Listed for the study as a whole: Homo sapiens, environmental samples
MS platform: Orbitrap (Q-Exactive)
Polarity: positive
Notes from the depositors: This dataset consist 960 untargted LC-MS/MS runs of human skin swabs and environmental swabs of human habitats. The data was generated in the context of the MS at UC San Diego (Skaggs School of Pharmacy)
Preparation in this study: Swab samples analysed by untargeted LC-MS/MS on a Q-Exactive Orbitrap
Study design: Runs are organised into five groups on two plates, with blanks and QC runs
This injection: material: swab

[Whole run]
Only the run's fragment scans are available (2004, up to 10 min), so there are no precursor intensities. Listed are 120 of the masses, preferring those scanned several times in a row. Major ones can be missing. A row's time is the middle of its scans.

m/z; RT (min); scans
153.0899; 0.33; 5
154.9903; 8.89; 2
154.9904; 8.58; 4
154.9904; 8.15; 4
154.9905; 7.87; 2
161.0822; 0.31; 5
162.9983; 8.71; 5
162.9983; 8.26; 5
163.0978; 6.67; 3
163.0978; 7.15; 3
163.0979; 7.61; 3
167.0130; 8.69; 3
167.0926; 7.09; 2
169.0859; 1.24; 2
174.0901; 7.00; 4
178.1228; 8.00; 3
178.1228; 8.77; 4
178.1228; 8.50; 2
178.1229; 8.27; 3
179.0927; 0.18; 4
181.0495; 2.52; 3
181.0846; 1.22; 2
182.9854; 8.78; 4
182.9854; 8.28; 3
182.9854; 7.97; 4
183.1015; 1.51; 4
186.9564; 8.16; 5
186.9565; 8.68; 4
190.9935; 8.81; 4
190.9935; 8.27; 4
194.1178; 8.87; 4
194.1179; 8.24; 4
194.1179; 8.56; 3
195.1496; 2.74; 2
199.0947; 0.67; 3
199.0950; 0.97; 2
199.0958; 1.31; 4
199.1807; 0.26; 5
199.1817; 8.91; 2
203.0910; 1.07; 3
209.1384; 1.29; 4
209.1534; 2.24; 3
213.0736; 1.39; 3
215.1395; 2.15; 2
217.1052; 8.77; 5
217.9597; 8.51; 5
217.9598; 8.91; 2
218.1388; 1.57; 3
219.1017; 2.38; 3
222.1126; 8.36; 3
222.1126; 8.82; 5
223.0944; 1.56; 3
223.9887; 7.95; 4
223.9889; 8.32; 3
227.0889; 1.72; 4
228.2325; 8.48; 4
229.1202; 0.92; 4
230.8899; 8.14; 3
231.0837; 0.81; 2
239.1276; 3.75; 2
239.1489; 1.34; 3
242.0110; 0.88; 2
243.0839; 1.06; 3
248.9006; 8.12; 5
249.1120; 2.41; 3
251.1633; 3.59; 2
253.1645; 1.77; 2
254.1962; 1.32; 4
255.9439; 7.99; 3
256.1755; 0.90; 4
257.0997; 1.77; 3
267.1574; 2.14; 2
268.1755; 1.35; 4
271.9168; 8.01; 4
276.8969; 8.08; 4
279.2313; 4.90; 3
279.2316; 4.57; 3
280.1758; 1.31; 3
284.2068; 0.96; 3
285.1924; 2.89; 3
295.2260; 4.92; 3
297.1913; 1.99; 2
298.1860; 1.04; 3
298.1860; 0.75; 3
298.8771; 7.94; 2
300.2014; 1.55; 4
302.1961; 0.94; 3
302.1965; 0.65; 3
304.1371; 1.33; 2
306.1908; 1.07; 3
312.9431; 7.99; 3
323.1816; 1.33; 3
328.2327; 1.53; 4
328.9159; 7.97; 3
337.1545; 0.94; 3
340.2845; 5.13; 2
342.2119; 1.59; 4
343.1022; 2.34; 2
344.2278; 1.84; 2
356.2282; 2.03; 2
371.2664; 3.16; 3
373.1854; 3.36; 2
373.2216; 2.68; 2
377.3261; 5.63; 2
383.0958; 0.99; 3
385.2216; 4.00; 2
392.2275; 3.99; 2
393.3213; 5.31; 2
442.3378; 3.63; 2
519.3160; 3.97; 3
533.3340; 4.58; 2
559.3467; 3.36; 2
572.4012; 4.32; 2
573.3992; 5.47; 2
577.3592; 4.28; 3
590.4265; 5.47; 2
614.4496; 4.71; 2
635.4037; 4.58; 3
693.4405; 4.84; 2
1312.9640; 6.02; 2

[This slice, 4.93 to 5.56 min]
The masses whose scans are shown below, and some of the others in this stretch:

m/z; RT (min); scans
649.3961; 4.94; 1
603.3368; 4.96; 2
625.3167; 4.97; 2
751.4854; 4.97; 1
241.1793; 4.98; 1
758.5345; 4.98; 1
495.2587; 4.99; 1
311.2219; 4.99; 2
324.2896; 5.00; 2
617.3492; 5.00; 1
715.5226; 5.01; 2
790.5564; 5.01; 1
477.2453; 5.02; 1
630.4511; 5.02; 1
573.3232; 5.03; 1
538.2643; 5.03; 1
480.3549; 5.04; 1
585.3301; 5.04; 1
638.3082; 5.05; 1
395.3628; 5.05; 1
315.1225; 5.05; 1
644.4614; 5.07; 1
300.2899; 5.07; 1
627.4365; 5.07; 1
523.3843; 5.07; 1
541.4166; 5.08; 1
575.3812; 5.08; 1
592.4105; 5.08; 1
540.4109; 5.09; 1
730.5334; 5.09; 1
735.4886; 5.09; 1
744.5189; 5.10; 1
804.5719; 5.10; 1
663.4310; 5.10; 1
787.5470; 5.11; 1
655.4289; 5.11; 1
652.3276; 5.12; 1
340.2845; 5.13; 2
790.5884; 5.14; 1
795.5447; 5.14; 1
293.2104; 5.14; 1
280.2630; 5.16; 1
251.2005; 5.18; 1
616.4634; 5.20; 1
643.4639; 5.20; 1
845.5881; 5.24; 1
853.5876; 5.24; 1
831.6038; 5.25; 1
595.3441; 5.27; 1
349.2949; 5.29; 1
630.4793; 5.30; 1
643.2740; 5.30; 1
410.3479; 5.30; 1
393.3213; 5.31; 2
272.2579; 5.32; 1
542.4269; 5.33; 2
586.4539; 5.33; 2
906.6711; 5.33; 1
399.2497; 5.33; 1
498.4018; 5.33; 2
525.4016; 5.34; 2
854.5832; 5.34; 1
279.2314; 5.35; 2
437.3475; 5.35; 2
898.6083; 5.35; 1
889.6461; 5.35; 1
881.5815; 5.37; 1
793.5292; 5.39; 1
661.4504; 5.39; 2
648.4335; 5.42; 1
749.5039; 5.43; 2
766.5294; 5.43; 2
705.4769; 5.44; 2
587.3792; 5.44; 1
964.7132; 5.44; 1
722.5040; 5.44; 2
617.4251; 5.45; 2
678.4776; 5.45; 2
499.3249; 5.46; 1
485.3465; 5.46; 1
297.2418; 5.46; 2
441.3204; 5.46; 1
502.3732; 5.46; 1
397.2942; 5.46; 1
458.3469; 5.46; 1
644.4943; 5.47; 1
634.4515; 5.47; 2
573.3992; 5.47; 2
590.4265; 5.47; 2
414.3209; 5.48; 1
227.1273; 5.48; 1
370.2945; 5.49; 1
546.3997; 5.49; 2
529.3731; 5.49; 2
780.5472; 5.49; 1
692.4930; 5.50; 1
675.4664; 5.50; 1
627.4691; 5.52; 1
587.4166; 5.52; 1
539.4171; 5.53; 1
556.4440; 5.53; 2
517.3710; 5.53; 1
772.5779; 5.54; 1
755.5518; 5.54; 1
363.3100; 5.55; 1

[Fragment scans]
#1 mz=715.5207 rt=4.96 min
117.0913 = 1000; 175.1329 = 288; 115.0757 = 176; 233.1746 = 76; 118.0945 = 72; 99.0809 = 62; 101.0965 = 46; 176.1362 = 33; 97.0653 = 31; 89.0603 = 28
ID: [M+H]+ of C36H74O13; best candidate, uncertain: PPG (12), CC(O)COC(C)COC(C)COC(C)COC(C)COC(C)COC(C)COC(C)COC(C)COC(C)COC(C)COC(C)CO. Likely class: Organooxygen compounds.
Structure candidates for C36H74O13 [M+H]+, most likely first:
- 69% PPG (12), CC(O)COC(C)COC(C)COC(C)COC(C)COC(C)COC(C)COC(C)COC(C)COC(C)COC(C)COC(C)CO
- 31% other
Fragment ions:
- 99.0809 = C6H11O+
- 101.0965 = C6H13O+
- 115.0757 = C6H11O2+
- 117.0913 = C6H13O2+
- 175.1329 = C9H19O3+
- 233.1746 = C12H25O4+

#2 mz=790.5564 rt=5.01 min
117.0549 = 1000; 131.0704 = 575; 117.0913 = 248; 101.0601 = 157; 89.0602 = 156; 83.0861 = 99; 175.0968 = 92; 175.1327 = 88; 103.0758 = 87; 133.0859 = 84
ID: Low-mass fragments fit 117.0549 C5H9O3+, 103.0758 C5H11O2+, 101.0601 C5H9O2+, 89.0602 C4H9O2+, 83.0861 C6H11+. No formula scored well. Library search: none.

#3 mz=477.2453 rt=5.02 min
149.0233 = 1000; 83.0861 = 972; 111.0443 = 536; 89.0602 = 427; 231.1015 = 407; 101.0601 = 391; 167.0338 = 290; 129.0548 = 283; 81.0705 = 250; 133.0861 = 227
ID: Low-mass fragments fit 101.0601 C5H9O2+, 89.0602 C4H9O2+, 83.0861 C6H11+, 81.0705 C6H9+. Candidate ion formulas, none certain: C24H38NaO8+ 0.11; C26H37O8+ 0.10. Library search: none.

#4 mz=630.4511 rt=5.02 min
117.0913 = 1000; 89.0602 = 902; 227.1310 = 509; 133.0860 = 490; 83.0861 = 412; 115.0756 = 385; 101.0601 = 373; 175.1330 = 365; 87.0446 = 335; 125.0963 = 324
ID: Tentative composition C31H65O12+. The selected precursor is its M+1 isotope peak.

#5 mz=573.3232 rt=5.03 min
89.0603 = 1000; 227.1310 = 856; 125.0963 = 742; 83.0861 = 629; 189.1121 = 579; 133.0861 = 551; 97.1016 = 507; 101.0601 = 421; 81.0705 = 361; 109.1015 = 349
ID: Low-mass fragments fit 109.1015 C8H13+, 101.0601 C5H9O2+, 97.1016 C7H13+, 89.0603 C4H9O2+, 83.0861 C6H11+, 81.0705 C6H9+. No formula scored well. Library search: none.

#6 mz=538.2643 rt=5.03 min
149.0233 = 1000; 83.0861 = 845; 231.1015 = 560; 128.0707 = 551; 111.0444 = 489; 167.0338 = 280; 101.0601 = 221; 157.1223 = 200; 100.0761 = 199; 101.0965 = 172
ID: Candidate ion formulas, none certain: C27H40NO10+ 0.88. If C27H40NO10+: assigned product ions: 231.1015 C14H15O3+, 167.0338 C8H7O4+, 157.1223 C9H17O2+, 149.0233 C8H5O3+, 128.0707 C6H10NO2+, 111.0444 C6H7O2+, 101.0965 C6H13O+, 101.0601 C5H9O2+, 100.0761 C5H10NO+, 83.0861 C6H11+. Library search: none.

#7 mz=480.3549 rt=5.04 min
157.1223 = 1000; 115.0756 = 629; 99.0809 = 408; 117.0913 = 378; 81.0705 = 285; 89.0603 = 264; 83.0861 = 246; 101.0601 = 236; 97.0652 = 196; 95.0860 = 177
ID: Low-mass fragments fit 101.0601 C5H9O2+, 99.0809 C6H11O+, 97.0652 C6H9O+, 95.0860 C7H11+, 89.0603 C4H9O2+, 83.0861 C6H11+, 81.0705 C6H9+. Candidate ion formulas, none certain: C24H50NO8+ 0.10. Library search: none.

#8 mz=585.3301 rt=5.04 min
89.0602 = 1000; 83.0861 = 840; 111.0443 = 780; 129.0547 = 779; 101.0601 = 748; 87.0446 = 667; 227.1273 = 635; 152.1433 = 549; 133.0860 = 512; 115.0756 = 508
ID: Low-mass fragments fit 152.1433 C10H18N+, 101.0601 C5H9O2+, 89.0602 C4H9O2+, 87.0446 C4H7O2+, 83.0861 C6H11+. Candidate ion formulas, none certain: C27H53O11S+ 0.10. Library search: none.

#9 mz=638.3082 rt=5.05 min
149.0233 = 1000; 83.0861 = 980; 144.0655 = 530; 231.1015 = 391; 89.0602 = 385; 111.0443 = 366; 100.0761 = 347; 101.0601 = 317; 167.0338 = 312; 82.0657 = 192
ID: Low-mass fragments fit 144.0655 C6H10NO3+, 101.0601 C5H9O2+, 100.0761 C5H10NO+, 89.0602 C4H9O2+, 83.0861 C6H11+, 82.0657 C5H8N+. Candidate ion formulas, none certain: C32H49NO10P+ 0.35. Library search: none.

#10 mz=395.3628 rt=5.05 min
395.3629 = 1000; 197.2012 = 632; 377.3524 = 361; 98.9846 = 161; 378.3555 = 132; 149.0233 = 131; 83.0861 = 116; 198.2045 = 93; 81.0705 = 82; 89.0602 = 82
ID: Tentative composition C24H47N2O2+.
Fragment ions:
- 81.0705 = C6H9+
- 83.0861 = C6H11+
- 197.2012 = C12H25N2+
- 377.3524 = C24H45N2O+ loss of H2O
- 395.3629 = C24H47N2O2+ (precursor)

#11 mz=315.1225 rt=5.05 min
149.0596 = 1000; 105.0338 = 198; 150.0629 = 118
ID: Likely Diethylene glycol dibenzoate, O=C(OCCOCCOC(=O)c1ccccc1)c1ccccc1 or a close isomer (C18H18O5, [M+H]+).
Structure candidates for C18H18O5 [M+H]+, most likely first:
- 42% Diethylene glycol dibenzoate, O=C(OCCOCCOC(=O)c1ccccc1)c1ccccc1
- 58% other
Fragment ions:
- 105.0338 = C7H5O+
- 149.0596 = C9H9O2+

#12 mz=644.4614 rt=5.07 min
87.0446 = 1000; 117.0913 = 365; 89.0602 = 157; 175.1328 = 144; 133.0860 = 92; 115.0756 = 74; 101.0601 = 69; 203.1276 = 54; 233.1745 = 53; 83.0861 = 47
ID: Low-mass fragments fit 101.0601 C5H9O2+, 89.0602 C4H9O2+, 87.0446 C4H7O2+. No formula scored well. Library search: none.

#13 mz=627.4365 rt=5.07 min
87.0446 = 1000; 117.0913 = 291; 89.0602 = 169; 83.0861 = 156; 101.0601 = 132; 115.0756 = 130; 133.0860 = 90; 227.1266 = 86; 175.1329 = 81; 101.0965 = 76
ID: Low-mass fragments fit 101.0965 C6H13O+, 101.0601 C5H9O2+, 89.0602 C4H9O2+, 87.0446 C4H7O2+, 83.0861 C6H11+. Candidate ion formulas, none certain: C37H59N2O6+ 0.17. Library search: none.

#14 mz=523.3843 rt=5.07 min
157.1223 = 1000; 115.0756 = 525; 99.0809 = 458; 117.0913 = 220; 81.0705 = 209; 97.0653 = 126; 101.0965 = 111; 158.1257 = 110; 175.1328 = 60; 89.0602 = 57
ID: Composition C27H55O9+; not identified further. This ion alone may not settle the call.
Fragment ions:
- 81.0705 = C6H9+
- 89.0602 = C4H9O2+
- 97.0653 = C6H9O+
- 99.0809 = C6H11O+
- 101.0965 = C6H13O+
- 115.0756 = C6H11O2+
- 117.0913 = C6H13O2+
- 157.1223 = C9H17O2+
- 175.1328 = C9H19O3+

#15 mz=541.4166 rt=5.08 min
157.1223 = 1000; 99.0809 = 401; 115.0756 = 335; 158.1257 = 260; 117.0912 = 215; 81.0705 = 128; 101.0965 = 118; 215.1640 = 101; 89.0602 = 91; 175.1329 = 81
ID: Ion C27H58NO9+, likely [M+NH4]+ of C27H54O9; structure open. The selected precursor is its M+1 isotope peak.

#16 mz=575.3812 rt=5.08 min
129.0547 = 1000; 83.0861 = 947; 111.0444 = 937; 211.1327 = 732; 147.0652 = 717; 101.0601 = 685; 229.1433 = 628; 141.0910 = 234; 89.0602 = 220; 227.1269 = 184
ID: Low-mass fragments fit 101.0601 C5H9O2+, 89.0602 C4H9O2+, 83.0861 C6H11+. Candidate ion formulas, none certain: C30H55O10+ 0.32. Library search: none.

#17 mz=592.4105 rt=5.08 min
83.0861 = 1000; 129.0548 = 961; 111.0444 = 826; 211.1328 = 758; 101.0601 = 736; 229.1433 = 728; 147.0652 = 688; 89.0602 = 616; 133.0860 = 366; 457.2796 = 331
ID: Low-mass fragments fit 101.0601 C5H9O2+, 89.0602 C4H9O2+, 83.0861 C6H11+. No formula scored well. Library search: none.

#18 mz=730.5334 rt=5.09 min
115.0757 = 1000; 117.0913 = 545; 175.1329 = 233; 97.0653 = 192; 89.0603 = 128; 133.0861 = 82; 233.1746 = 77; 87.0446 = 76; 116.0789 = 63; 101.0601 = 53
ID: Low-mass fragments fit 101.0601 C5H9O2+, 97.0653 C6H9O+, 89.0603 C4H9O2+, 87.0446 C4H7O2+. No formula scored well. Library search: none.

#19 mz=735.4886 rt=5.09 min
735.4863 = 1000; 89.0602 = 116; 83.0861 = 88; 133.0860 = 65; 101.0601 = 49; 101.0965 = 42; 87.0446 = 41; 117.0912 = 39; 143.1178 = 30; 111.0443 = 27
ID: Ion C38H71O13+, likely [M+H]+ of C38H70O13; structure open. This scan alone may not settle the call.
Structure candidates for C38H70O13 [M+H]+, most likely first:
- 33% CC(C)(C)CC(C)(C)c1ccc(OCCOCCOCCOCCOCCOCCOCCOCCOCCOCCOCCOCCO)cc1
- 4% CCCCCCCCc1ccc(OCCOCCOCCOCCOCCOCCOCCOCCOCCOCCOCCOCCO)cc1
- 63% other
Fragment ions:
- 83.0861 = C6H11+
- 87.0446 = C4H7O2+
- 89.0602 = C4H9O2+
- 101.0601 = C5H9O2+
- 101.0965 = C6H13O+
- 111.0443 = C6H7O2+
- 117.0912 = C6H13O2+
- 735.4863 = C38H71O13+ (precursor)

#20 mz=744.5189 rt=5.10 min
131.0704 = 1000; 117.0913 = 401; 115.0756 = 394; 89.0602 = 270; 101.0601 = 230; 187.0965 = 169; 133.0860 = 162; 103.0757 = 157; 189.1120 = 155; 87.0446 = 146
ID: Low-mass fragments fit 101.0601 C5H9O2+, 89.0602 C4H9O2+, 87.0446 C4H7O2+. Candidate ion formulas, none certain: C40H75NO9P+ 0.48. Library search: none.

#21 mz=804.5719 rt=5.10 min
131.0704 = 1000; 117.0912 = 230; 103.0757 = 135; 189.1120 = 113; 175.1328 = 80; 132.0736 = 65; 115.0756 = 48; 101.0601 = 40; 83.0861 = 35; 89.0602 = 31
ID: Tentative composition C39H82NO15+. This scan alone may not settle the call.
Fragment ions:
- 103.0757 = C5H11O2+
- 115.0756 = C6H11O2+
- 117.0912 = C6H13O2+
- 131.0704 = C6H11O3+
- 175.1328 = C9H19O3+
- 189.1120 = C9H17O4+

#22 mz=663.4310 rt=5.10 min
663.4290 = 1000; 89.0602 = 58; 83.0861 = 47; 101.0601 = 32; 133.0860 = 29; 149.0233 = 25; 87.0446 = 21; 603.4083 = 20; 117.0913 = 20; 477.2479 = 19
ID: Tentative composition C32H64NaO12+. This ion alone may not settle the call.
Fragment ions:
- 83.0861 = C6H11+
- 87.0446 = C4H7O2+
- 89.0602 = C4H9O2+
- 101.0601 = C5H9O2+
- 117.0913 = C6H13O2+
- 149.0233 = C8H5O3+
- 603.4083 = C30H60NaO10+ loss of C2H4O2
- 663.4290 = C32H64NaO12+ (precursor)

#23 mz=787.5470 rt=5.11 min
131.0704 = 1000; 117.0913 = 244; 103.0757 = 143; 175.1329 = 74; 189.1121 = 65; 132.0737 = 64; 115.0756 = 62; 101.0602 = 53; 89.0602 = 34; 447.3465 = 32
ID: Low-mass fragments fit 103.0757 C5H11O2+, 101.0602 C5H9O2+. No formula scored well. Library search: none.

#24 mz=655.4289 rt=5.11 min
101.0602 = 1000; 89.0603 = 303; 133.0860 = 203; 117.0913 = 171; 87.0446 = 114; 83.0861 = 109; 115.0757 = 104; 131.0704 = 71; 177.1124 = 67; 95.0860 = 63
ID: Low-mass fragments fit 101.0602 C5H9O2+, 95.0860 C7H11+, 89.0603 C4H9O2+, 87.0446 C4H7O2+, 83.0861 C6H11+. Candidate ion formulas, none certain: C32H63O13+ 0.14. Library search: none.

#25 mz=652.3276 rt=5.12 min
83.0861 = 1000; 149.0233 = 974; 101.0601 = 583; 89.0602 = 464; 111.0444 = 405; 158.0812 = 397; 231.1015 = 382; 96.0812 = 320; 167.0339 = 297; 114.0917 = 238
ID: Tentative composition C29H46N7O10+. This spectrum alone may not be enough to confirm it.
Fragment ions:
- 83.0861 = C6H11+
- 89.0602 = C4H9O2+
- 96.0812 = C6H10N+
- 101.0601 = C5H9O2+
- 111.0444 = C6H7O2+
- 114.0917 = C6H12NO+
- 149.0233 = C8H5O3+
- 158.0812 = C7H12NO3+
- 167.0339 = C8H7O4+
- 231.1015 = C14H15O3+

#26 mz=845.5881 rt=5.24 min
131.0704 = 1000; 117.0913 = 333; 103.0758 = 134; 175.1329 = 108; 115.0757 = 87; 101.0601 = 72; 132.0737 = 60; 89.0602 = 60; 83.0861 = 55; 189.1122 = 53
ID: Low-mass fragments fit 103.0758 C5H11O2+, 101.0601 C5H9O2+, 89.0602 C4H9O2+, 83.0861 C6H11+. No formula scored well. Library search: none.

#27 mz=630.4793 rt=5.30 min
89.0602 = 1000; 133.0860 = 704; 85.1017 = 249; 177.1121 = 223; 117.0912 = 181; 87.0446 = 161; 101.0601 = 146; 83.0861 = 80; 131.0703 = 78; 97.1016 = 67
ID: Tentative composition C31H68NO11+. Likely class: Organooxygen compounds.
Fragment ions:
- 83.0861 = C6H11+
- 85.1017 = C6H13+
- 87.0446 = C4H7O2+
- 89.0602 = C4H9O2+
- 97.1016 = C7H13+
- 101.0601 = C5H9O2+
- 117.0912 = C6H13O2+
- 131.0703 = C6H11O3+

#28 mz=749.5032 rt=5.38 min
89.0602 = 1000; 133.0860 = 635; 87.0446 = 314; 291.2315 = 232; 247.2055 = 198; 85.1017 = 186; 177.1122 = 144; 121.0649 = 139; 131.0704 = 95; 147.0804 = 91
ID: Tentatively CCCCCCCCCc1ccc(OCCOCCOCCOCCOCCOCCOCCOCCOCCOCCOCCOCCO)cc1 or a related isomer (C39H72O13, [M+H]+). Likely class: Phenol ethers.
Structure candidates for C39H72O13 [M+H]+, most likely first:
- 38% CCCCCCCCCc1ccc(OCCOCCOCCOCCOCCOCCOCCOCCOCCOCCOCCOCCO)cc1
- 62% other
Fragment ions:
- 85.1017 = C6H13+
- 87.0446 = C4H7O2+
- 89.0602 = C4H9O2+
- 121.0649 = C8H9O+
- 131.0704 = C6H11O3+
- 147.0804 = C10H11O+
- 247.2055 = C17H27O+
- 291.2315 = C19H31O2+

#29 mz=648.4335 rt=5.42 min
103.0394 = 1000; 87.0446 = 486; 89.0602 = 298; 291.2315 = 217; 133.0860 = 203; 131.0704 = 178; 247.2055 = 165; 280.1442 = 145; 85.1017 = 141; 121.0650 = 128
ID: Ion C33H62NO11+, likely [M+NH4]+ of C33H58O11; structure open. Likely class: Phenol ethers.
Structure candidates for C33H58O11 [M+NH4]+, most likely first:
- 11% CCCCCCCCCc1ccc(OCCOCCOCCOCCOCCOCCOCCOCCOCC(=O)O)cc1 (in silico)
- 5% CCC(C)CCC(CC)c1ccc(OCCOCCOCCOCCOCCOCCOCCOCCOCC(=O)O)cc1
- 84% other
Fragment ions:
- 85.1017 = C6H13+
- 87.0446 = C4H7O2+
- 89.0602 = C4H9O2+
- 103.0394 = C4H7O3+
- 121.0650 = C8H9O+
- 131.0704 = C6H11O3+
- 247.2055 = C17H27O+
- 291.2315 = C19H31O2+

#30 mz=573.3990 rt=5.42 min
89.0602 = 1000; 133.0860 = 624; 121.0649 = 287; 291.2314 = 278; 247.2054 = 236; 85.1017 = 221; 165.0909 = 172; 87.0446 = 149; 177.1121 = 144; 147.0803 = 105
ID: Tentatively CCCCCCCCCc1ccc(OCCOCCOCCOCCOCCOCCOCCOCCO)cc1 or a related isomer (C31H56O9, [M+H]+). Likely class: Phenol ethers.
Structure candidates for C31H56O9 [M+H]+, most likely first:
- 25% CCCCCCCCCc1ccc(OCCOCCOCCOCCOCCOCCOCCOCCO)cc1
- 6% CCCCCCC(C)(C)c1ccc(OCCOCCOCCOCCOCCOCCOCCOCCO)cc1
- 3% CCC(C)CCC(CC)c1ccc(OCCOCCOCCOCCOCCOCCOCCOCCO)cc1
- 66% other
Fragment ions:
- 85.1017 = C6H13+
- 87.0446 = C4H7O2+
- 121.0649 = C8H9O+
- 147.0803 = C10H11O+
- 165.0909 = C10H13O2+
- 247.2054 = C17H27O+
- 291.2314 = C19H31O2+

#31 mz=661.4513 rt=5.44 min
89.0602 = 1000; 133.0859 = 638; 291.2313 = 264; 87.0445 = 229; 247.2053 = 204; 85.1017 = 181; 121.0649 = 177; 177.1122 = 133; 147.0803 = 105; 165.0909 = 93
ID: Tentatively CCCCCCCCCc1ccc(OCCOCCOCCOCCOCCOCCOCCOCCOCCOCCO)cc1 or a related isomer (C35H64O11, [M+H]+).
Structure candidates for C35H64O11 [M+H]+, most likely first:
- 24% CCCCCCCCCc1ccc(OCCOCCOCCOCCOCCOCCOCCOCCOCCOCCO)cc1
- 6% CCCCCCCCCc1ccccc1OCCOCCOCCOCCOCCOCCOCCOCCOCCOCCO
- 4% CCCCCCC(C)(C)c1ccc(OCCOCCOCCOCCOCCOCCOCCOCCOCCOCCO)cc1
- 66% other
Fragment ions:
- 85.1017 = C6H13+
- 87.0445 = C4H7O2+
- 89.0602 = C4H9O2+
- 121.0649 = C8H9O+
- 147.0803 = C10H11O+
- 165.0909 = C10H13O2+
- 247.2053 = C17H27O+
- 291.2313 = C19H31O2+

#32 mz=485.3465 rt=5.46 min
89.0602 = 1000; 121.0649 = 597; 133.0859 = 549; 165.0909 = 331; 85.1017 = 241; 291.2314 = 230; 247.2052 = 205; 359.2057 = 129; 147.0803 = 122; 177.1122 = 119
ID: Tentatively CCCCCCCCCc1ccc(OCCOCCOCCOCCOCCOCCO)cc1 or a related isomer (C27H48O7, [M+H]+). Likely class: Benzene and substituted derivatives.
Structure candidates for C27H48O7 [M+H]+, most likely first:
- 12% CCCCCCCCCc1ccc(OCCOCCOCCOCCOCCOCCO)cc1
- 12% CCCCCCC(C)(C)c1ccc(OCCOCCOCCOCCOCCOCCO)cc1
- 76% other
Fragment ions:
- 85.1017 = C6H13+
- 121.0649 = C8H9O+
- 147.0803 = C10H11O+
- 165.0909 = C10H13O2+
- 247.2052 = C17H27O+
- 291.2314 = C19H31O2+
- 359.2057 = C18H31O7+

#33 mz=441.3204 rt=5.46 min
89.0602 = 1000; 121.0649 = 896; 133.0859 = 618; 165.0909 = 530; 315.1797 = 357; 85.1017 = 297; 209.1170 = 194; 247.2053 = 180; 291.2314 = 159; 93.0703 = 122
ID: Ion C25H45O6+, likely [M+H]+ of C25H44O6; structure open. Likely class: Benzene and substituted derivatives.
Structure candidates for C25H44O6 [M+H]+, most likely first:
- 23% CCCCCCC(C)(C)c1ccc(OCCOCCOCCOCCOCCO)cc1
- 22% CCCCCCCCCc1ccc(OCCOCCOCCOCCOCCO)cc1
- 55% other
Fragment ions:
- 85.1017 = C6H13+
- 93.0703 = C7H9+
- 121.0649 = C8H9O+
- 165.0909 = C10H13O2+
- 209.1170 = C12H17O3+
- 247.2053 = C17H27O+
- 291.2314 = C19H31O2+
- 315.1797 = C16H27O6+

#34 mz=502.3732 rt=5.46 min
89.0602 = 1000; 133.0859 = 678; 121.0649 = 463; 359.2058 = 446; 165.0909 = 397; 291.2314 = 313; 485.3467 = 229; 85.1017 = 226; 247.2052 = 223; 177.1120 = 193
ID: Comes out with scan 32, and the two masses fit one molecule, C27H48O7, as [M+H]+ there and [M+NH4]+ here. So this ion is probably C27H52NO7+.
Structure candidates for C27H48O7 [M+NH4]+, most likely first:
- 21% CCCCCCC(C)(C)c1ccc(OCCOCCOCCOCCOCCOCCO)cc1
- 14% CCCCCCCCCc1ccc(OCCOCCOCCOCCOCCOCCO)cc1
- 65% other
Fragment ions:
- 85.1017 = C6H13+
- 121.0649 = C8H9O+
- 165.0909 = C10H13O2+
- 247.2052 = C17H27O+
- 359.2058 = C18H31O7+
- 485.3467 = C27H49O7+ loss of NH3

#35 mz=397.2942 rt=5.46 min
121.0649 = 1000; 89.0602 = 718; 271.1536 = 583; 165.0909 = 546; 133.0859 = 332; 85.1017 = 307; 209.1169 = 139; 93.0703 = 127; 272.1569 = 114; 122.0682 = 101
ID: Ion C23H41O5+, likely [M+H]+ of C23H40O5; structure open.
Structure candidates for C23H40O5 [M+H]+, most likely first:
- 25% CCCCCCC(C)(C)c1ccc(OCCOCCOCCOCCO)cc1
- 19% nonoxynol 4, CCCCCCCCCc1ccc(OCCOCCOCCOCCO)cc1
- 56% other
Fragment ions:
- 85.1017 = C6H13+
- 93.0703 = C7H9+
- 121.0649 = C8H9O+
- 165.0909 = C10H13O2+
- 209.1169 = C12H17O3+
- 271.1536 = C14H23O5+

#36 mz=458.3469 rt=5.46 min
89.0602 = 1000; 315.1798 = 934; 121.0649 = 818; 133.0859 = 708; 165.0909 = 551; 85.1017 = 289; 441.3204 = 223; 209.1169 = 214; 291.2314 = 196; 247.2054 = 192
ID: Comes out with scan 33, and the two masses fit one molecule, C25H44O6, as [M+H]+ there and [M+NH4]+ here. The ion is then C25H48NO6+.
Structure candidates for C25H44O6 [M+NH4]+, most likely first:
- 28% CCCCCCC(C)(C)c1ccc(OCCOCCOCCOCCOCCO)cc1
- 14% CCCCCCCCCc1ccc(OCCOCCOCCOCCOCCO)cc1
- 58% other
Fragment ions:
- 85.1017 = C6H13+
- 121.0649 = C8H9O+
- 165.0909 = C10H13O2+
- 209.1169 = C12H17O3+
- 247.2054 = C17H27O+
- 315.1798 = C16H27O6+
- 441.3204 = C25H45O6+ loss of NH3

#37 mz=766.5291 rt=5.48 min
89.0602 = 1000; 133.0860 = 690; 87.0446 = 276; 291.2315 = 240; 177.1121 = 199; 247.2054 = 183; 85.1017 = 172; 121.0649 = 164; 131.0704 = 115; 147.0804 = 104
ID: Appears at about the same time as scan 28, and together they fit one molecule, C39H72O13, as [M+H]+ there and [M+NH4]+ here. Tentatively CCCCCCCCCc1ccc(OCCOCCOCCOCCOCCOCCOCCOCCOCCOCCOCCOCCO)cc1 or a related isomer (C39H72O13, [M+NH4]+).
Structure candidates for C39H72O13 [M+NH4]+, most likely first:
- 33% CCCCCCCCCc1ccc(OCCOCCOCCOCCOCCOCCOCCOCCOCCOCCOCCOCCO)cc1
- 4% CCCCCCC(C)(C)c1ccc(OCCOCCOCCOCCOCCOCCOCCOCCOCCOCCOCCOCCO)cc1
- 63% other
Fragment ions:
- 85.1017 = C6H13+
- 87.0446 = C4H7O2+
- 89.0602 = C4H9O2+
- 121.0649 = C8H9O+
- 131.0704 = C6H11O3+
- 147.0804 = C10H11O+
- 247.2054 = C17H27O+
- 291.2315 = C19H31O2+

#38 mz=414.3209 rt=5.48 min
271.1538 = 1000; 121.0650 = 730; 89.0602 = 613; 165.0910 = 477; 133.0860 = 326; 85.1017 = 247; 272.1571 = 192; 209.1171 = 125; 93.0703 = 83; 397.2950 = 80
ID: Appears at about the same time as scan 35, and the two masses fit one molecule, C23H40O5, as [M+H]+ there and [M+NH4]+ here. The ion is then C23H44NO5+.
Fragment ions:
- 85.1017 = C6H13+
- 93.0703 = C7H9+
- 121.0650 = C8H9O+
- 165.0910 = C10H13O2+
- 209.1171 = C12H17O3+
- 271.1538 = C14H23O5+
- 397.2950 = C23H41O5+ loss of NH3

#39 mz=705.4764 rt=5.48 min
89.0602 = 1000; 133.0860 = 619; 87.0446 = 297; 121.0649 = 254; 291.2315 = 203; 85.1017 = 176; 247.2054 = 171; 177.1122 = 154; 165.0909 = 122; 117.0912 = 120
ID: Tentatively CCCCCCCCCc1ccc(OCCOCCOCCOCCOCCOCCOCCOCCOCCOCCOCCO)cc1 or a related isomer (C37H68O12, [M+H]+). Likely class: Phenol ethers.
Structure candidates for C37H68O12 [M+H]+, most likely first:
- 38% CCCCCCCCCc1ccc(OCCOCCOCCOCCOCCOCCOCCOCCOCCOCCOCCO)cc1
- 4% CCCCCCC(C)(C)c1ccc(OCCOCCOCCOCCOCCOCCOCCOCCOCCOCCOCCO)cc1
- 3% CCC(C)CCC(CC)c1ccc(OCCOCCOCCOCCOCCOCCOCCOCCOCCOCCOCCO)cc1
- 55% other
Fragment ions:
- 85.1017 = C6H13+
- 87.0446 = C4H7O2+
- 89.0602 = C4H9O2+
- 117.0912 = C6H13O2+
- 121.0649 = C8H9O+
- 165.0909 = C10H13O2+
- 247.2054 = C17H27O+
- 291.2315 = C19H31O2+

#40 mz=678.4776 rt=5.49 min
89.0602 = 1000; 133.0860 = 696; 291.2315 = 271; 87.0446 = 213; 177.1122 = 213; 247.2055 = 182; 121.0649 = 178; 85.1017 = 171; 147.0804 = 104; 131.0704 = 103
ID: Appears at about the same time as scan 31, and together they fit one molecule, C35H64O11, as [M+H]+ there and [M+NH4]+ here. Tentatively CCCCCCCCCc1ccc(OCCOCCOCCOCCOCCOCCOCCOCCOCCOCCO)cc1 or a related isomer (C35H64O11, [M+NH4]+). Likely class: Phenol ethers.
Structure candidates for C35H64O11 [M+NH4]+, most likely first:
- 18% CCCCCCCCCc1ccc(OCCOCCOCCOCCOCCOCCOCCOCCOCCOCCO)cc1
- 14% CCCCCCC(C)(C)c1ccc(OCCOCCOCCOCCOCCOCCOCCOCCOCCOCCO)cc1
- 6% CC(C)CC(C)CC(C)c1ccc(OCCOCCOCCOCCOCCOCCOCCOCCOCCOCCO)cc1
- 62% other
Fragment ions:
- 85.1017 = C6H13+
- 87.0446 = C4H7O2+
- 89.0602 = C4H9O2+
- 121.0649 = C8H9O+
- 131.0704 = C6H11O3+
- 147.0804 = C10H11O+
- 247.2055 = C17H27O+
- 291.2315 = C19H31O2+

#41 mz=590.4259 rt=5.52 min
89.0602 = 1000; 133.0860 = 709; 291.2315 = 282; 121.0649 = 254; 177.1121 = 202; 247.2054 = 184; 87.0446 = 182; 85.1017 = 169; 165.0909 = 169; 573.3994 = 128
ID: Appears at about the same time as scan 30, and the two masses fit one molecule, C31H56O9, as [M+H]+ there and [M+NH4]+ here. Tentatively CCCCCCCCCc1ccc(OCCOCCOCCOCCOCCOCCOCCOCCO)cc1 or a related isomer (C31H56O9, [M+NH4]+). Likely class: Phenol ethers.
Structure candidates for C31H56O9 [M+NH4]+, most likely first:
- 30% CCCCCCCCCc1ccc(OCCOCCOCCOCCOCCOCCOCCOCCO)cc1
- 20% CCCCCCC(C)(C)c1ccc(OCCOCCOCCOCCOCCOCCOCCOCCO)cc1
- 50% other
Fragment ions:
- 85.1017 = C6H13+
- 87.0446 = C4H7O2+
- 121.0649 = C8H9O+
- 165.0909 = C10H13O2+
- 247.2054 = C17H27O+
- 291.2315 = C19H31O2+
- 573.3994 = C31H57O9+ loss of NH3

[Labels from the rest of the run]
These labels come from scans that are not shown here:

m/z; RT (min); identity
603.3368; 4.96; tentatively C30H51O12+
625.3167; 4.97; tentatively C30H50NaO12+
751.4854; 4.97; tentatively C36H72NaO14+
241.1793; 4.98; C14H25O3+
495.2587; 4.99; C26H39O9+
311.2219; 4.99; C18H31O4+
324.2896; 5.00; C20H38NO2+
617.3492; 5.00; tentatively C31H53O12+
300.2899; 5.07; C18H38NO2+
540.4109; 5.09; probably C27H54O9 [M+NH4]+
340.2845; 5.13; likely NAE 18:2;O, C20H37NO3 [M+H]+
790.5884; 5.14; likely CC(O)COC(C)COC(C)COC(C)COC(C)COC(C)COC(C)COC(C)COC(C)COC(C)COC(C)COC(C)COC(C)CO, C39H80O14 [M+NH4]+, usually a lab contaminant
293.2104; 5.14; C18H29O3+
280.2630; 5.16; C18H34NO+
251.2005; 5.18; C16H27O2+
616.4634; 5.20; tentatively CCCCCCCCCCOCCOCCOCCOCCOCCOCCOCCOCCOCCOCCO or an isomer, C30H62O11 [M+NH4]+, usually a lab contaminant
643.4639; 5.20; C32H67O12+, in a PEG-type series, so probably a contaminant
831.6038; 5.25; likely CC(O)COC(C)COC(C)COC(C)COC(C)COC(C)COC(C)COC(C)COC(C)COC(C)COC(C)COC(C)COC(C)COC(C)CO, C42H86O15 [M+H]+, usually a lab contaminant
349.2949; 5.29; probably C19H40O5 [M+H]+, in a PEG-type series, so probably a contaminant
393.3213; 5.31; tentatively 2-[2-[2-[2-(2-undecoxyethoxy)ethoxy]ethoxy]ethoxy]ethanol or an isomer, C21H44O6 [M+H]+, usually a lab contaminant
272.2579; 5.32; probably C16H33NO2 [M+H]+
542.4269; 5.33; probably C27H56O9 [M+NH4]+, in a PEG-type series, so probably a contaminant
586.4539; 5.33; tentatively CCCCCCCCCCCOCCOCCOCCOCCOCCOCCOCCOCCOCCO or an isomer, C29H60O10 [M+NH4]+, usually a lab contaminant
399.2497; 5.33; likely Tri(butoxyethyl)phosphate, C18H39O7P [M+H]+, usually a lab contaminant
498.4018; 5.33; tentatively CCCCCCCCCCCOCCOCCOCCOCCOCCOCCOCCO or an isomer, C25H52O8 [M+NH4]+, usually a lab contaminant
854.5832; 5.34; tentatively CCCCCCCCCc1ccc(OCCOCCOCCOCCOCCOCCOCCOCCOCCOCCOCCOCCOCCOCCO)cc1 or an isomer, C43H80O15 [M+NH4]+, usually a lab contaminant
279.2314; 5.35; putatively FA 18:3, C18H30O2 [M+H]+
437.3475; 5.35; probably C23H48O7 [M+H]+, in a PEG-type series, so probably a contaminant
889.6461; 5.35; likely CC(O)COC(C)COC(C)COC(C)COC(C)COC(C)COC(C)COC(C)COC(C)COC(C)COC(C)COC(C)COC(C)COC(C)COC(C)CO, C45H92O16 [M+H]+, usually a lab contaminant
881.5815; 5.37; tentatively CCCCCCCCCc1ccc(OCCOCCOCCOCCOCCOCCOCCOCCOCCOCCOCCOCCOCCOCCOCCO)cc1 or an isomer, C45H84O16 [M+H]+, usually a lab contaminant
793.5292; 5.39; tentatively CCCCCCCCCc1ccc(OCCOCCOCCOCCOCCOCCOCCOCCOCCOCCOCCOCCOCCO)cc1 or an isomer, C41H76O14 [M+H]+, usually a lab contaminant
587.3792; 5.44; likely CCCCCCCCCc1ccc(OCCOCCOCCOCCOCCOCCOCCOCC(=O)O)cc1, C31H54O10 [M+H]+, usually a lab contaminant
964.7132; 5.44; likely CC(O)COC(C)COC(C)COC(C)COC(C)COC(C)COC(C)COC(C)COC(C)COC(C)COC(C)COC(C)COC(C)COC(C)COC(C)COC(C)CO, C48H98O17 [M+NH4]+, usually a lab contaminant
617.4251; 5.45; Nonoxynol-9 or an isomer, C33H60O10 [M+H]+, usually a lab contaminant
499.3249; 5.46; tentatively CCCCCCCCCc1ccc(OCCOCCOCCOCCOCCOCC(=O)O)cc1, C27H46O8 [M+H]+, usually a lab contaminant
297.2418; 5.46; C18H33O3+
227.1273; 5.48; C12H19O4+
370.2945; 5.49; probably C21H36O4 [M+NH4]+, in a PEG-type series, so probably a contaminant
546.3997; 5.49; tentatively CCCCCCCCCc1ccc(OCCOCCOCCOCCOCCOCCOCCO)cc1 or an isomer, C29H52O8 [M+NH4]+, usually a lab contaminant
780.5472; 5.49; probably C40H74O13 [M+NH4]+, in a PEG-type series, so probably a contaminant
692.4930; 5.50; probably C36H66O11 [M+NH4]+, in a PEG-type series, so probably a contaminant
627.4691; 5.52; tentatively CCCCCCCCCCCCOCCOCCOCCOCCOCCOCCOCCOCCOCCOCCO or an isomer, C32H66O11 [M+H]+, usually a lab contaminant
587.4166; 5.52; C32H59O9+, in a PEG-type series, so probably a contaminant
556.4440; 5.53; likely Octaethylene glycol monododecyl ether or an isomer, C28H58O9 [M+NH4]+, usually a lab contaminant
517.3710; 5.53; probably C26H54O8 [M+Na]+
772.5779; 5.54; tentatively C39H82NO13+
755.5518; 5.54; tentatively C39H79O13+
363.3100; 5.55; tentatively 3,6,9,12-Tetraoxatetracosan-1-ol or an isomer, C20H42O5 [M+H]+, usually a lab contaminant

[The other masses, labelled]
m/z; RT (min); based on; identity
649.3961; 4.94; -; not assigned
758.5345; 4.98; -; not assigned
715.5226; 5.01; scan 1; tentatively PPG (12), C36H74O13 [M+H]+, usually a lab contaminant
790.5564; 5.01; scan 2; not assigned
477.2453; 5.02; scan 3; not assigned
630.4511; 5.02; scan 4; perhaps an isotope peak of C31H65O12+
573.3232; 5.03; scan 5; not assigned
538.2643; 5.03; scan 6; not assigned
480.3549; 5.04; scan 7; not assigned
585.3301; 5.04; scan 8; not assigned
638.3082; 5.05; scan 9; not assigned
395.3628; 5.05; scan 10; tentatively C24H47N2O2+
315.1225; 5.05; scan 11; likely Diethylene glycol dibenzoate or an isomer, C18H18O5 [M+H]+, usually a lab contaminant
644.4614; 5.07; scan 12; not assigned
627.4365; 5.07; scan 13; not assigned
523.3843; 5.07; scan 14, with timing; probably [M+H]+ of the molecule that gives 540.4109 (C27H54O9)
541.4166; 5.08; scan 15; perhaps an isotope peak of C27H58NO9+
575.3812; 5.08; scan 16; not assigned
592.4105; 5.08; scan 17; not assigned
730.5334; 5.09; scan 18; not assigned
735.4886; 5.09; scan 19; probably C38H70O13 [M+H]+
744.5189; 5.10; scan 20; not assigned
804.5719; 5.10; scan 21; tentatively C39H82NO15+
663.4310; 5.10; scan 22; tentatively C32H64NaO12+
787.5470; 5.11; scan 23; not assigned
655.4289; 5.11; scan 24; not assigned
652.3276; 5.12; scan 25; tentatively C29H46N7O10+
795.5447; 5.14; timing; probably [M+Na]+ of the molecule that gives 790.5884 (C39H80O14), usually a lab contaminant
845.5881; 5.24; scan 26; not assigned
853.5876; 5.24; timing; probably [M+Na]+ of the molecule that gives 831.6038 (C42H86O15), usually a lab contaminant
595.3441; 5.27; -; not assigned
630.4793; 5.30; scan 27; tentatively C31H68NO11+, in a PEG-type series, so probably a contaminant
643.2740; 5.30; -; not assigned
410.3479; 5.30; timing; probably [M+NH4]+ of the molecule that gives 393.3213 (C21H44O6), usually a lab contaminant
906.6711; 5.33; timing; probably [M+NH4]+ of the molecule that gives 889.6461 (C45H92O16), usually a lab contaminant
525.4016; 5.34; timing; probably [M+H]+ of the molecule that gives 542.4269 (C27H56O9), in a PEG-type series, so probably a contaminant
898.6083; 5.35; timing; probably [M+NH4]+ of the molecule that gives 881.5815 (C45H84O16), usually a lab contaminant
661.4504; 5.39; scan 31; tentatively CCCCCCCCCc1ccc(OCCOCCOCCOCCOCCOCCOCCOCCOCCOCCO)cc1 or an isomer, C35H64O11 [M+H]+, usually a lab contaminant
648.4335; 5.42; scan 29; probably C33H58O11 [M+NH4]+
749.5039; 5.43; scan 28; tentatively CCCCCCCCCc1ccc(OCCOCCOCCOCCOCCOCCOCCOCCOCCOCCOCCOCCO)cc1 or an isomer, C39H72O13 [M+H]+, usually a lab contaminant
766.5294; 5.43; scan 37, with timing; probably [M+NH4]+ of the molecule that gives 749.5039 (C39H72O13), usually a lab contaminant
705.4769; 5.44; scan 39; tentatively CCCCCCCCCc1ccc(OCCOCCOCCOCCOCCOCCOCCOCCOCCOCCOCCO)cc1 or an isomer, C37H68O12 [M+H]+, usually a lab contaminant
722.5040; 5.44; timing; probably [M+NH4]+ of the molecule that gives 705.4769 (C37H68O12), usually a lab contaminant
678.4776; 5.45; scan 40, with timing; probably [M+NH4]+ of the molecule that gives 661.4504 (C35H64O11), usually a lab contaminant
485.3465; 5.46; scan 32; tentatively CCCCCCCCCc1ccc(OCCOCCOCCOCCOCCOCCO)cc1 or an isomer, C27H48O7 [M+H]+, usually a lab contaminant
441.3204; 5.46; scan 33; probably C25H44O6 [M+H]+, in a PEG-type series, so probably a contaminant
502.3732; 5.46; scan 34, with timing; probably [M+NH4]+ of the molecule that gives 485.3465 (tentatively CCCCCCCCCc1ccc(OCCOCCOCCOCCOCCOCCO)cc1 or an isomer), usually a lab contaminant
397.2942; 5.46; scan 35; probably C23H40O5 [M+H]+, in a PEG-type series, so probably a contaminant
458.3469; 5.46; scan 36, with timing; probably [M+NH4]+ of the molecule that gives 441.3204 (C25H44O6), in a PEG-type series, so probably a contaminant
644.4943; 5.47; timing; probably [M+NH4]+ of the molecule that gives 627.4691 (tentatively CCCCCCCCCCCCOCCOCCOCCOCCOCCOCCOCCOCCOCCOCCO or an isomer), usually a lab contaminant
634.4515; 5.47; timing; probably [M+NH4]+ of the molecule that gives 617.4251 (Nonoxynol-9 or an isomer), usually a lab contaminant
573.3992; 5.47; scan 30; tentatively CCCCCCCCCc1ccc(OCCOCCOCCOCCOCCOCCOCCOCCO)cc1 or an isomer, C31H56O9 [M+H]+, usually a lab contaminant
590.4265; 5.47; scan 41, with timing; probably [M+NH4]+ of the molecule that gives 573.3992 (tentatively CCCCCCCCCc1ccc(OCCOCCOCCOCCOCCOCCOCCOCCO)cc1 or an isomer), usually a lab contaminant
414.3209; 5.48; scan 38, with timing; probably [M+NH4]+ of the molecule that gives 397.2942 (C23H40O5), in a PEG-type series, so probably a contaminant
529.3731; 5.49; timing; probably [M+H]+ of the molecule that gives 546.3997 (tentatively CCCCCCCCCc1ccc(OCCOCCOCCOCCOCCOCCOCCO)cc1 or an isomer), usually a lab contaminant
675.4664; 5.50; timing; probably [M+H]+ of the molecule that gives 692.4930 (C36H66O11), in a PEG-type series, so probably a contaminant
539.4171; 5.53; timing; probably [M+H]+ of the molecule that gives 556.4440 (likely Octaethylene glycol monododecyl ether or an isomer), usually a lab contaminant

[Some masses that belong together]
- At 5.09 min, 2 masses probably come from one molecule, C27H54O9: 540.4109 [M+NH4]+ and 523.3843 [M+H]+.
- At 5.14 min, 2 masses probably come from one molecule, likely CC(O)COC(C)COC(C)COC(C)COC(C)COC(C)COC(C)COC(C)COC(C)COC(C)COC(C)COC(C)COC(C)CO (C39H80O14), usually a lab contaminant: 790.5884 [M+NH4]+ and 795.5447 [M+Na]+.
- At 5.25 min, 2 masses probably come from one molecule, likely CC(O)COC(C)COC(C)COC(C)COC(C)COC(C)COC(C)COC(C)COC(C)COC(C)COC(C)COC(C)COC(C)COC(C)CO (C42H86O15), usually a lab contaminant: 831.6038 [M+H]+ and 853.5876 [M+Na]+.
- At 5.31 min, 2 masses probably come from one molecule, tentatively 2-[2-[2-[2-(2-undecoxyethoxy)ethoxy]ethoxy]ethoxy]ethanol or an isomer (C21H44O6), usually a lab contaminant: 393.3213 [M+H]+ and 410.3479 [M+NH4]+.
- At 5.33 min, 2 masses probably come from one molecule, C27H56O9, in a PEG-type series, so probably a contaminant: 542.4269 [M+NH4]+ and 525.4016 [M+H]+.
- At 5.35 min, 2 masses probably come from one molecule, likely CC(O)COC(C)COC(C)COC(C)COC(C)COC(C)COC(C)COC(C)COC(C)COC(C)COC(C)COC(C)COC(C)COC(C)COC(C)CO (C45H92O16), usually a lab contaminant: 889.6461 [M+H]+ and 906.6711 [M+NH4]+.
- At 5.37 min, 2 masses probably come from one molecule, tentatively CCCCCCCCCc1ccc(OCCOCCOCCOCCOCCOCCOCCOCCOCCOCCOCCOCCOCCOCCOCCO)cc1 or an isomer (C45H84O16), usually a lab contaminant: 881.5815 [M+H]+ and 898.6083 [M+NH4]+.
- At 5.39 min, 2 masses probably come from one molecule, tentatively CCCCCCCCCc1ccc(OCCOCCOCCOCCOCCOCCOCCOCCOCCOCCO)cc1 or an isomer (C35H64O11), usually a lab contaminant: 661.4504 [M+H]+ and 678.4776 [M+NH4]+.
- At 5.43 min, 2 masses probably come from one molecule, tentatively CCCCCCCCCc1ccc(OCCOCCOCCOCCOCCOCCOCCOCCOCCOCCOCCOCCO)cc1 or an isomer (C39H72O13), usually a lab contaminant: 749.5039 [M+H]+ and 766.5294 [M+NH4]+.
- At 5.44 min, 2 masses probably come from one molecule, tentatively CCCCCCCCCc1ccc(OCCOCCOCCOCCOCCOCCOCCOCCOCCOCCOCCO)cc1 or an isomer (C37H68O12), usually a lab contaminant: 705.4769 [M+H]+ and 722.5040 [M+NH4]+.
- At 5.45 min, 2 masses probably come from one molecule, Nonoxynol-9 or an isomer (C33H60O10), usually a lab contaminant: 617.4251 [M+H]+ and 634.4515 [M+NH4]+.
- At 5.46 min, 2 masses probably come from one molecule, tentatively CCCCCCCCCc1ccc(OCCOCCOCCOCCOCCOCCO)cc1 or an isomer (C27H48O7), usually a lab contaminant: 485.3465 [M+H]+ and 502.3732 [M+NH4]+.
- At 5.46 min, 2 masses probably come from one molecule, C25H44O6, in a PEG-type series, so probably a contaminant: 441.3204 [M+H]+ and 458.3469 [M+NH4]+.
- At 5.46 min, 2 masses probably come from one molecule, C23H40O5, in a PEG-type series, so probably a contaminant: 397.2942 [M+H]+ and 414.3209 [M+NH4]+.
- At 5.47 min, 2 masses probably come from one molecule, tentatively CCCCCCCCCc1ccc(OCCOCCOCCOCCOCCOCCOCCOCCO)cc1 or an isomer (C31H56O9), usually a lab contaminant: 573.3992 [M+H]+ and 590.4265 [M+NH4]+.
- At 5.49 min, 2 masses probably come from one molecule, tentatively CCCCCCCCCc1ccc(OCCOCCOCCOCCOCCOCCOCCO)cc1 or an isomer (C29H52O8), usually a lab contaminant: 546.3997 [M+NH4]+ and 529.3731 [M+H]+.
- At 5.50 min, 2 masses probably come from one molecule, C36H66O11, in a PEG-type series, so probably a contaminant: 692.4930 [M+NH4]+ and 675.4664 [M+H]+.
- At 5.52 min, 2 masses probably come from one molecule, tentatively CCCCCCCCCCCCOCCOCCOCCOCCOCCOCCOCCOCCOCCOCCO or an isomer (C32H66O11), usually a lab contaminant: 627.4691 [M+H]+ and 644.4943 [M+NH4]+.
- At 5.53 min, 2 masses probably come from one molecule, likely Octaethylene glycol monododecyl ether or an isomer (C28H58O9), usually a lab contaminant: 556.4440 [M+NH4]+ and 539.4171 [M+H]+.